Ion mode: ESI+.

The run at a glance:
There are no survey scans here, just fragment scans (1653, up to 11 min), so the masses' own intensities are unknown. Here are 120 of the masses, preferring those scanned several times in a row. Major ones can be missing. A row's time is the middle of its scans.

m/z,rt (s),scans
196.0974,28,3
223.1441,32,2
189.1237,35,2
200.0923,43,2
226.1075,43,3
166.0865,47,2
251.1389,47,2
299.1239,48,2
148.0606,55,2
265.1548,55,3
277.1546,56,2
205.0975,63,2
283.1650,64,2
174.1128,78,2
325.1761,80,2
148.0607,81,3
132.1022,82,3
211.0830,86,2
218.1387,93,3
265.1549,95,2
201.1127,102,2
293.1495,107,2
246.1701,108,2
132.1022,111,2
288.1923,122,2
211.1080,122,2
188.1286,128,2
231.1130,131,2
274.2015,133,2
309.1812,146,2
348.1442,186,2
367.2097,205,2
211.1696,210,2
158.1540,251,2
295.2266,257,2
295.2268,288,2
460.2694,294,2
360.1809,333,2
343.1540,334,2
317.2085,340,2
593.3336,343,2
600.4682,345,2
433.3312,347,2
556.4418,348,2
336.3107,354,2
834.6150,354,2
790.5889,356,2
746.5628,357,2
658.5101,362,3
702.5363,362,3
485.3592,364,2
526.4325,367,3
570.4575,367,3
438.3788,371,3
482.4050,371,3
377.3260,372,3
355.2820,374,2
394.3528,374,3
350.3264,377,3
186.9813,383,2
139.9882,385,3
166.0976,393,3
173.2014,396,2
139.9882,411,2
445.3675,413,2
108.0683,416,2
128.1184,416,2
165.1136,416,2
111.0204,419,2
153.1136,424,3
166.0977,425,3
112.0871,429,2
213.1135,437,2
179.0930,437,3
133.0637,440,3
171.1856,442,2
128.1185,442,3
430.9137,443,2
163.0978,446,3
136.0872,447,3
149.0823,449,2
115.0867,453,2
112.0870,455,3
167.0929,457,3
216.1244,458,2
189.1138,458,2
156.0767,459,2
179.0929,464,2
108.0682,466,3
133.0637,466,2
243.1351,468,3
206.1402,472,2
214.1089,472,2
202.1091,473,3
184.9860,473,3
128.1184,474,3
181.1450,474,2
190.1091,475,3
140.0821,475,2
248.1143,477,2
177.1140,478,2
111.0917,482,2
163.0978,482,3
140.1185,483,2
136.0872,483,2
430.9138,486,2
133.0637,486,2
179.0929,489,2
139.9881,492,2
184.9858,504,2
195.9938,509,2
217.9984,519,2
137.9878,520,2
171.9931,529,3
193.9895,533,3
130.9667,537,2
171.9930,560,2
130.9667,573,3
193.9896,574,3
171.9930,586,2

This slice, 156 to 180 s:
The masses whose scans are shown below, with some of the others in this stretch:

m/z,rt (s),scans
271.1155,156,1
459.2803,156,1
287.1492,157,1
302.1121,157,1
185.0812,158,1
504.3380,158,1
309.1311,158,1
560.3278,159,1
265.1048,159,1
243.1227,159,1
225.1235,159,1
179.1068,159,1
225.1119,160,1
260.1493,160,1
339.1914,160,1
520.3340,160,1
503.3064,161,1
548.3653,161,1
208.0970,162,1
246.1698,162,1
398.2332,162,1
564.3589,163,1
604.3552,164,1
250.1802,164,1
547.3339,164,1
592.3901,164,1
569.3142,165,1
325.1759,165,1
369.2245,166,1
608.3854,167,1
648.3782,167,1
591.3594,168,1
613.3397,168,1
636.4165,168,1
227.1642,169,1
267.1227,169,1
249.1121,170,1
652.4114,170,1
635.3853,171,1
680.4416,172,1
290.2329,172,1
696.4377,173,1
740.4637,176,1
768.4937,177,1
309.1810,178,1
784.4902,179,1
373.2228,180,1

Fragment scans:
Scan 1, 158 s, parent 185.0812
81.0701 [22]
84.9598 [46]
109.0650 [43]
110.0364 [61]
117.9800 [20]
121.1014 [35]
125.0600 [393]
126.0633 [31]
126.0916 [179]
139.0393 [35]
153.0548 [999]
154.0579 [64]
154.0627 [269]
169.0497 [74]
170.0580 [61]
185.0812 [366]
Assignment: Ion C9H13O4+, likely [M+H]+ of C9H12O4; structure open. (p = 0.99).
Structure candidates for C9H12O4 [M+H]+, most likely first:
  2,4,5-trimethoxyphenol, COc1cc(OC)c(OC)cc1O (0.20)
  3,4,5-Trimethoxyphenol, COc1cc(O)cc(OC)c1OC (0.08)
  something else (0.72)

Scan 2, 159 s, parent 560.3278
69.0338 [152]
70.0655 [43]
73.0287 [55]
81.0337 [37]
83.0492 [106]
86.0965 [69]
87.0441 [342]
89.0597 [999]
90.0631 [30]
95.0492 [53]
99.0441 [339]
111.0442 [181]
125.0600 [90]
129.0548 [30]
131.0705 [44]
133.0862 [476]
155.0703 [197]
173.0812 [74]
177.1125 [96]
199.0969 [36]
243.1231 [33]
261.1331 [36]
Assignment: Ion C24H50NO13+, likely [M+NH4]+ of C24H46O13; structure open. (p = 0.98)

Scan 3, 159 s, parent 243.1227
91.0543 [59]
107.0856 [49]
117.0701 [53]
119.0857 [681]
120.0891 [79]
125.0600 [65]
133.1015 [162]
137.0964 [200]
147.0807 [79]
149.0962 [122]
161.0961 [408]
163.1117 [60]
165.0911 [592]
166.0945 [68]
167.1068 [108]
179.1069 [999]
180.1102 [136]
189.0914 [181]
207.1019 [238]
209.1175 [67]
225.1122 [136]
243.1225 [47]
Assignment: Ion formula C12H19O5+; adduct and structure open. (p = 1.00)

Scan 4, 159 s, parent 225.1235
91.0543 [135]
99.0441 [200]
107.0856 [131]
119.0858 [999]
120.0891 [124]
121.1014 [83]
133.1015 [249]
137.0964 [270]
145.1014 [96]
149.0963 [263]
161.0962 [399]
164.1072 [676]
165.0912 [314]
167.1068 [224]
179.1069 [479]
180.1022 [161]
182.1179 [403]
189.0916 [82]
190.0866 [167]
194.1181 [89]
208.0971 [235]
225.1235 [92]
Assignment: Ion C11H17N2O3+, likely [M+H]+ of C11H16N2O3; structure open. (p = 0.75)

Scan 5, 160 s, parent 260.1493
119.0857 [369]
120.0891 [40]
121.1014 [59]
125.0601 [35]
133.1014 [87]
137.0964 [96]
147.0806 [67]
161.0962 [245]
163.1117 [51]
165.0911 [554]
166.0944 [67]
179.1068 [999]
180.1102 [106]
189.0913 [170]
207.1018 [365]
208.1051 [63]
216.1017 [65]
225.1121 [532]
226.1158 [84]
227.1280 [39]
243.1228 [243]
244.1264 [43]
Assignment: Ion formula C12H22NO5+; adduct and structure open. (p = 1.00)

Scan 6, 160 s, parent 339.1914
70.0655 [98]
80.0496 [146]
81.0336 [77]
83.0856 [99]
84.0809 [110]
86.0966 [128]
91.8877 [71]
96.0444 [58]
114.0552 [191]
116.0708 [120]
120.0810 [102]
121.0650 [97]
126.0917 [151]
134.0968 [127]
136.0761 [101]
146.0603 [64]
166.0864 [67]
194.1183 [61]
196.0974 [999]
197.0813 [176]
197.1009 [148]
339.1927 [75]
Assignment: Best ion formula, uncertain: C17H27N2O5+. This ion alone may not settle the call. (p = 0.74)

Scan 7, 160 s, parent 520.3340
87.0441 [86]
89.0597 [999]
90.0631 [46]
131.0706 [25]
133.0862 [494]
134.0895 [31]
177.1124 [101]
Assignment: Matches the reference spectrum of undecaethylene glycol. Formula C22H46O12, ion [M+NH4]+, structure OCCOCCOCCOCCOCCOCCOCCOCCOCCOCCOCCO.

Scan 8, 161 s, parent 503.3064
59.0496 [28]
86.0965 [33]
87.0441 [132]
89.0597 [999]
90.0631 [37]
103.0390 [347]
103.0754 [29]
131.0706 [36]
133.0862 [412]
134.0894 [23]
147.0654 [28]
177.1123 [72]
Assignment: Comes out with scan 7, and together they fit one molecule, C22H46O12, as [M+NH4]+ there and [M+H]+ here. Tentative: undecaethylene glycol (C22H46O12, [M+H]+), OCCOCCOCCOCCOCCOCCOCCOCCOCCOCCOCCO, or a close isomer.

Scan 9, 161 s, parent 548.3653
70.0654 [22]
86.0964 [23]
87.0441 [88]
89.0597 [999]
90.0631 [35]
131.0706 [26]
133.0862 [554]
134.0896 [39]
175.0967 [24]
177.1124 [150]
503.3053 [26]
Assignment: Ion C24H54NO12+, likely [M+NH4]+ of C24H50O12; structure open. (p = 0.94).
Structure candidates for C24H50O12 [M+NH4]+, most likely first:
  CCOCCOCCOCCOCCOCCOCCOCCOCCOCCOCCOCCO (in silico) (0.13)
  something else (0.87)

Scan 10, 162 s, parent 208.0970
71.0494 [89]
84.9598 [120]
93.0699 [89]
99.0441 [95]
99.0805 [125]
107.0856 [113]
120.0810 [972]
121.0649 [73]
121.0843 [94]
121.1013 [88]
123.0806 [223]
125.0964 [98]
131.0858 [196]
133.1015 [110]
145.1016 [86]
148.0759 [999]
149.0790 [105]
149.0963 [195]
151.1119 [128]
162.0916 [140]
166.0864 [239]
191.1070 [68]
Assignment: Appears at about the same time as scan 4, and together they fit one molecule, C11H16N2O3, as [M+H]+ there and [M+H-NH3]+ here. The ion is then C11H14NO3+.

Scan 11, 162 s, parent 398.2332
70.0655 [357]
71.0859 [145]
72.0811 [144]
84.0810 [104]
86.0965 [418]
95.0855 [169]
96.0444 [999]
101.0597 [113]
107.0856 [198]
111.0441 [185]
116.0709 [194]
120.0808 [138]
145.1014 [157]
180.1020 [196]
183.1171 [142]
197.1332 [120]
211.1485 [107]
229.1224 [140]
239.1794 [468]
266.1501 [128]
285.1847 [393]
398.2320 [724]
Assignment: Best ion formula, uncertain: C24H32NO4+. (p = 0.56)

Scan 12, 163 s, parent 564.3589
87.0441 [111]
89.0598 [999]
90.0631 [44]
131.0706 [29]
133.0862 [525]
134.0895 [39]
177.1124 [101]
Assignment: C24H50O13, seen as [M+NH4]+. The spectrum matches dodecaethylene glycol, C(COCCOCCOCCO)OCCOCCOCCOCCOCCOCCOCCOCCO (MSI level 2).

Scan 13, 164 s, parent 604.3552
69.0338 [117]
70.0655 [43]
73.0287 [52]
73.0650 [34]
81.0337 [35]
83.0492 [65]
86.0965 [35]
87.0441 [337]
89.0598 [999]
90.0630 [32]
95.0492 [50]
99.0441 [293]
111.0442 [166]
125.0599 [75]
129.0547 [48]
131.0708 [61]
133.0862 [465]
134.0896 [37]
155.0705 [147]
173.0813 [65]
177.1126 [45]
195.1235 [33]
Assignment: Ion C26H54NO14+, likely [M+NH4]+ of C26H50O14; structure open. (p = 0.94)

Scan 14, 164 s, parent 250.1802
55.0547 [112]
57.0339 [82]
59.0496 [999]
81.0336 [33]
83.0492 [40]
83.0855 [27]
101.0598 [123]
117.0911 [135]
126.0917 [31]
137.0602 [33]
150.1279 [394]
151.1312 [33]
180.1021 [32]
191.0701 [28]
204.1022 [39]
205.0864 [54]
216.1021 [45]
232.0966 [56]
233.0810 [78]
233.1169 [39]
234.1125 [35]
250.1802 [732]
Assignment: Ion formula C15H24NO2+; adduct and structure open. (p = 0.98)

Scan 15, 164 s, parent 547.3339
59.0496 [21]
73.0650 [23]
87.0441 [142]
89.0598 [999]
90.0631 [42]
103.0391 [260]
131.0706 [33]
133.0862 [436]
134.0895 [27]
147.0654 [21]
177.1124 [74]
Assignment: Comes out with scan 12, and together they fit one molecule, C24H50O13, as [M+NH4]+ there and [M+H]+ here. Likely dodecaethylene glycol, OCCOCCOCCOCCOCCOCCOCCOCCOCCOCCOCCOCCO (C24H50O13, [M+H]+). (p = 0.82). Likely class: Organooxygen compounds.
Structure candidates for C24H50O13 [M+H]+, most likely first:
  dodecaethylene glycol, OCCOCCOCCOCCOCCOCCOCCOCCOCCOCCOCCOCCO (0.82)
  something else (0.18)

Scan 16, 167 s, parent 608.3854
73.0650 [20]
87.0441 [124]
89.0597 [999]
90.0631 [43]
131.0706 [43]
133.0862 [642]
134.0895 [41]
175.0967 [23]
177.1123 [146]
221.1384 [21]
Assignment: Tentative: HO-PEG13-OH (C26H54O14, [M+NH4]+), OCCOCCOCCOCCOCCOCCOCCOCCOCCOCCOCCOCCOCCO, or a close isomer.

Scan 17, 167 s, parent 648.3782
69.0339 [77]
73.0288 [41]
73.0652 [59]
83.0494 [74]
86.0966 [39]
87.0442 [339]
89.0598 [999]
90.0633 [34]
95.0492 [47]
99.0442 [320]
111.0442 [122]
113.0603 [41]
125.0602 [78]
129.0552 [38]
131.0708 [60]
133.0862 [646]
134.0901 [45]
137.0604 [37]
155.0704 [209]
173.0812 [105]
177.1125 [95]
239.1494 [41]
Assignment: Ion C28H58NO15+, likely [M+NH4]+ of C28H54O15; structure open. (p = 0.94).
Structure candidates for C28H54O15 [M+NH4]+, most likely first:
  OCCOCCOCCOCCOCCOCCOC1COC2C(OCCOCCOCCOCCOCCO)COC12 (in silico) (0.14)
  something else (0.86)

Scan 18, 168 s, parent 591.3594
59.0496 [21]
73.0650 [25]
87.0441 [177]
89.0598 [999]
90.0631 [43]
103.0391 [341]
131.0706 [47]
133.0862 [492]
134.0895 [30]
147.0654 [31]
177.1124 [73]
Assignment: Comes out with scan 16, and the two masses fit one molecule, C26H54O14, as [M+NH4]+ there and [M+H]+ here. Tentative: HO-PEG13-OH (C26H54O14, [M+H]+), OCCOCCOCCOCCOCCOCCOCCOCCOCCOCCOCCOCCOCCO, or a close isomer.

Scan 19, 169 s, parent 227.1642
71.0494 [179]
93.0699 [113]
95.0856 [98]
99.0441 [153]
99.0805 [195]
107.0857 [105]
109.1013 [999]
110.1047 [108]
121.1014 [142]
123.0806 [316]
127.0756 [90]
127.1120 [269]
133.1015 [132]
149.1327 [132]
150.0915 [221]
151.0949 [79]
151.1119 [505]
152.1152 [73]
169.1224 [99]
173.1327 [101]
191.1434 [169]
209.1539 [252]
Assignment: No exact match. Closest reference: 7-methylidene-10-oxo-4-propan-2-ylundec-5-enoic acid, C=C(C=CC(CCC(=O)O)C(C)C)CCC(C)=O ([M+H]+ 253.1798), shifted by -26.0157 (-C2H2). Ion C13H23O3+, neutral C13H22O3. The link is tentative.

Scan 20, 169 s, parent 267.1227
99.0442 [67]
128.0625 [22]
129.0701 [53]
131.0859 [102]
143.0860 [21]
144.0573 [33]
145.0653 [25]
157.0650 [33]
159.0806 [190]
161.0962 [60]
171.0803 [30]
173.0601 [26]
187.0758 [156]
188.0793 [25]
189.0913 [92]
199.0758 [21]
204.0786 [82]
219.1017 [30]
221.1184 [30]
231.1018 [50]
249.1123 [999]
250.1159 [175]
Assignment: Ion C14H19O5+, likely [M+H]+ of C14H18O5; structure open. (p = 0.94)

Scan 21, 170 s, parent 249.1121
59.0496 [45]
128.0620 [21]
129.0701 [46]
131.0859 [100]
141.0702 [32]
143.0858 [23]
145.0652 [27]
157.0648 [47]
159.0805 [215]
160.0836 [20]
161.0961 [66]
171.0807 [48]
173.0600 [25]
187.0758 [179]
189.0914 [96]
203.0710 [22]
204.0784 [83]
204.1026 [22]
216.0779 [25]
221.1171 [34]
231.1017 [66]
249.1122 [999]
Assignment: Elutes with scan 20, and the two masses fit one molecule, C14H18O5, as [M+H]+ there and [M+H-H2O]+ here. So this ion is probably C14H17O4+.

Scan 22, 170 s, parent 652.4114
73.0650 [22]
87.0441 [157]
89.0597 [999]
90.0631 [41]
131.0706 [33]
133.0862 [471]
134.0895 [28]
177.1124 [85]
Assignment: Tentative: HO-PEG14-OH (C28H58O15, [M+NH4]+), OCCOCCOCCOCCOCCOCCOCCOCCOCCOCCOCCOCCOCCOCCO, or a close isomer.

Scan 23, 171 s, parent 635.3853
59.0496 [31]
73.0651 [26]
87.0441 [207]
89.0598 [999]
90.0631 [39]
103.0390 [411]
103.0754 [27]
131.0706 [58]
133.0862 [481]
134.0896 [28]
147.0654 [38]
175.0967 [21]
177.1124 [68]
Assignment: Elutes with scan 22, and together they fit one molecule, C28H58O15, as [M+NH4]+ there and [M+H]+ here. Likely HO-PEG14-OH, OCCOCCOCCOCCOCCOCCOCCOCCOCCOCCOCCOCCOCCOCCO (C28H58O15, [M+H]+). (p = 0.81).
Structure candidates for C28H58O15 [M+H]+, most likely first:
  HO-PEG14-OH, OCCOCCOCCOCCOCCOCCOCCOCCOCCOCCOCCOCCOCCOCCO (0.81)
  something else (0.19)

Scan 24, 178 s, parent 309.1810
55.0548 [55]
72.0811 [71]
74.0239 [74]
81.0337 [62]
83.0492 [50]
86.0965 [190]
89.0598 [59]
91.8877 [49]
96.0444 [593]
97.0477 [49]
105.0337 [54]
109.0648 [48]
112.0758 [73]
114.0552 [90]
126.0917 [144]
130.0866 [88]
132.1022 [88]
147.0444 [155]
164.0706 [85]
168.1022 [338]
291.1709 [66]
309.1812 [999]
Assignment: Ion C16H25N2O4+, likely [M+H]+ of C16H24N2O4; structure open. (p = 0.75) Likely class: Carboxylic acids and derivatives.

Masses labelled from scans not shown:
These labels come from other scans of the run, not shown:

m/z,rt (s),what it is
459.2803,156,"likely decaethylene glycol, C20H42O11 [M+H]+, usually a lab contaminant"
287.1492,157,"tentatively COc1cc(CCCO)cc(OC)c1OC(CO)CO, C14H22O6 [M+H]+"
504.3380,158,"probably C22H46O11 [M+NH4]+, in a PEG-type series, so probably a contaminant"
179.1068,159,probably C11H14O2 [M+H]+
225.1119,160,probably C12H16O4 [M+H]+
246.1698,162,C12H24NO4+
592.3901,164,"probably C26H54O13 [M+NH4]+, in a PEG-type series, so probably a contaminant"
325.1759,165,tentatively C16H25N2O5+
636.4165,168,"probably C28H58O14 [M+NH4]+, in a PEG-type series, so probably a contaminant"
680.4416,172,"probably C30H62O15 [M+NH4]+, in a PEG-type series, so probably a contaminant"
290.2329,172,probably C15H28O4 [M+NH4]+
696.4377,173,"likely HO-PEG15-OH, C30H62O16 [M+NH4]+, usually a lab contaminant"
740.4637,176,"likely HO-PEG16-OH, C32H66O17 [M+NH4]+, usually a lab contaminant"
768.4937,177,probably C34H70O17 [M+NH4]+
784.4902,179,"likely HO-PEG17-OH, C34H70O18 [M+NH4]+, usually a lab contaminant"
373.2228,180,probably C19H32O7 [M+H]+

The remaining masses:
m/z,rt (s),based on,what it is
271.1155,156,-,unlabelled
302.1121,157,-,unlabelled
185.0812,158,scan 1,probably C9H12O4 [M+H]+
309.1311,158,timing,probably [M+Na]+ of the molecule that gives 287.1492 (tentatively COc1cc(CCCO)cc(OC)c1OC(CO)CO)
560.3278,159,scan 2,probably C24H46O13 [M+NH4]+
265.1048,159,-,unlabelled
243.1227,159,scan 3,C12H19O5+
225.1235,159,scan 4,probably C11H16N2O3 [M+H]+
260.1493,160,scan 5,C12H22NO5+
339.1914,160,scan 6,tentatively C17H27N2O5+
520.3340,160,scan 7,"putatively undecaethylene glycol, C22H46O12 [M+NH4]+, usually a lab contaminant"
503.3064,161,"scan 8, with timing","probably [M+H]+ of the molecule that gives 520.3340 (putatively undecaethylene glycol), usually a lab contaminant"
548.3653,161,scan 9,"probably C24H50O12 [M+NH4]+, in a PEG-type series, so probably a contaminant"
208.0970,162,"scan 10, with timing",probably [M+H-NH3]+ of the molecule that gives 225.1235 (C11H16N2O3)
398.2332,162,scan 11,tentatively C24H32NO4+
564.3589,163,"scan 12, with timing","probably [M+NH4]+ of the molecule that gives 547.3339 (likely dodecaethylene glycol), usually a lab contaminant"
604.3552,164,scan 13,probably C26H50O14 [M+NH4]+
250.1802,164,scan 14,C15H24NO2+
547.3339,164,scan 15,"likely dodecaethylene glycol, C24H50O13 [M+H]+, usually a lab contaminant"
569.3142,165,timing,"probably [M+Na]+ of the molecule that gives 547.3339 (likely dodecaethylene glycol), usually a lab contaminant"
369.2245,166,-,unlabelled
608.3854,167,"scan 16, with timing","probably [M+NH4]+ of the molecule that gives 591.3594 (tentatively HO-PEG13-OH or an isomer), usually a lab contaminant"
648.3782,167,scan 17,probably C28H54O15 [M+NH4]+
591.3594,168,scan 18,"tentatively HO-PEG13-OH or an isomer, C26H54O14 [M+H]+, usually a lab contaminant"
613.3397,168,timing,"probably [M+Na]+ of the molecule that gives 591.3594 (tentatively HO-PEG13-OH or an isomer), usually a lab contaminant"
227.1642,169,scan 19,probably C13H22O3 [M+H]+
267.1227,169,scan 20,probably C14H18O5 [M+H]+
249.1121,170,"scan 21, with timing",probably [M+H-H2O]+ of the molecule that gives 267.1227 (C14H18O5)
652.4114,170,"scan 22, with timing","probably [M+NH4]+ of the molecule that gives 635.3853 (likely HO-PEG14-OH), usually a lab contaminant"
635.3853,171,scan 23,"likely HO-PEG14-OH, C28H58O15 [M+H]+, usually a lab contaminant"
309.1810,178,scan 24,probably C16H24N2O4 [M+H]+

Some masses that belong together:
- At 157 s, 2 masses probably come from one molecule, tentatively COc1cc(CCCO)cc(OC)c1OC(CO)CO (C14H22O6): 287.1492 [M+H]+ and 309.1311 [M+Na]+.
- At 159 s, 2 masses probably come from one molecule, C11H16N2O3: 225.1235 [M+H]+ and 208.0970 [M+H-NH3]+.
- At 160 s, 2 masses probably come from one molecule, putatively undecaethylene glycol (C22H46O12), usually a lab contaminant: 520.3340 [M+NH4]+ and 503.3064 [M+H]+.
- At 164 s, 3 masses probably come from one molecule, likely dodecaethylene glycol (C24H50O13), usually a lab contaminant: 547.3339 [M+H]+, 569.3142 [M+Na]+ and 564.3589 [M+NH4]+.
- At 168 s, 3 masses probably come from one molecule, tentatively HO-PEG13-OH or an isomer (C26H54O14), usually a lab contaminant: 591.3594 [M+H]+, 613.3397 [M+Na]+ and 608.3854 [M+NH4]+.
- At 169 s, 2 masses probably come from one molecule, C14H18O5: 267.1227 [M+H]+ and 249.1121 [M+H-H2O]+.
- At 171 s, 2 masses probably come from one molecule, likely HO-PEG14-OH (C28H58O15), usually a lab contaminant: 635.3853 [M+H]+ and 652.4114 [M+NH4]+.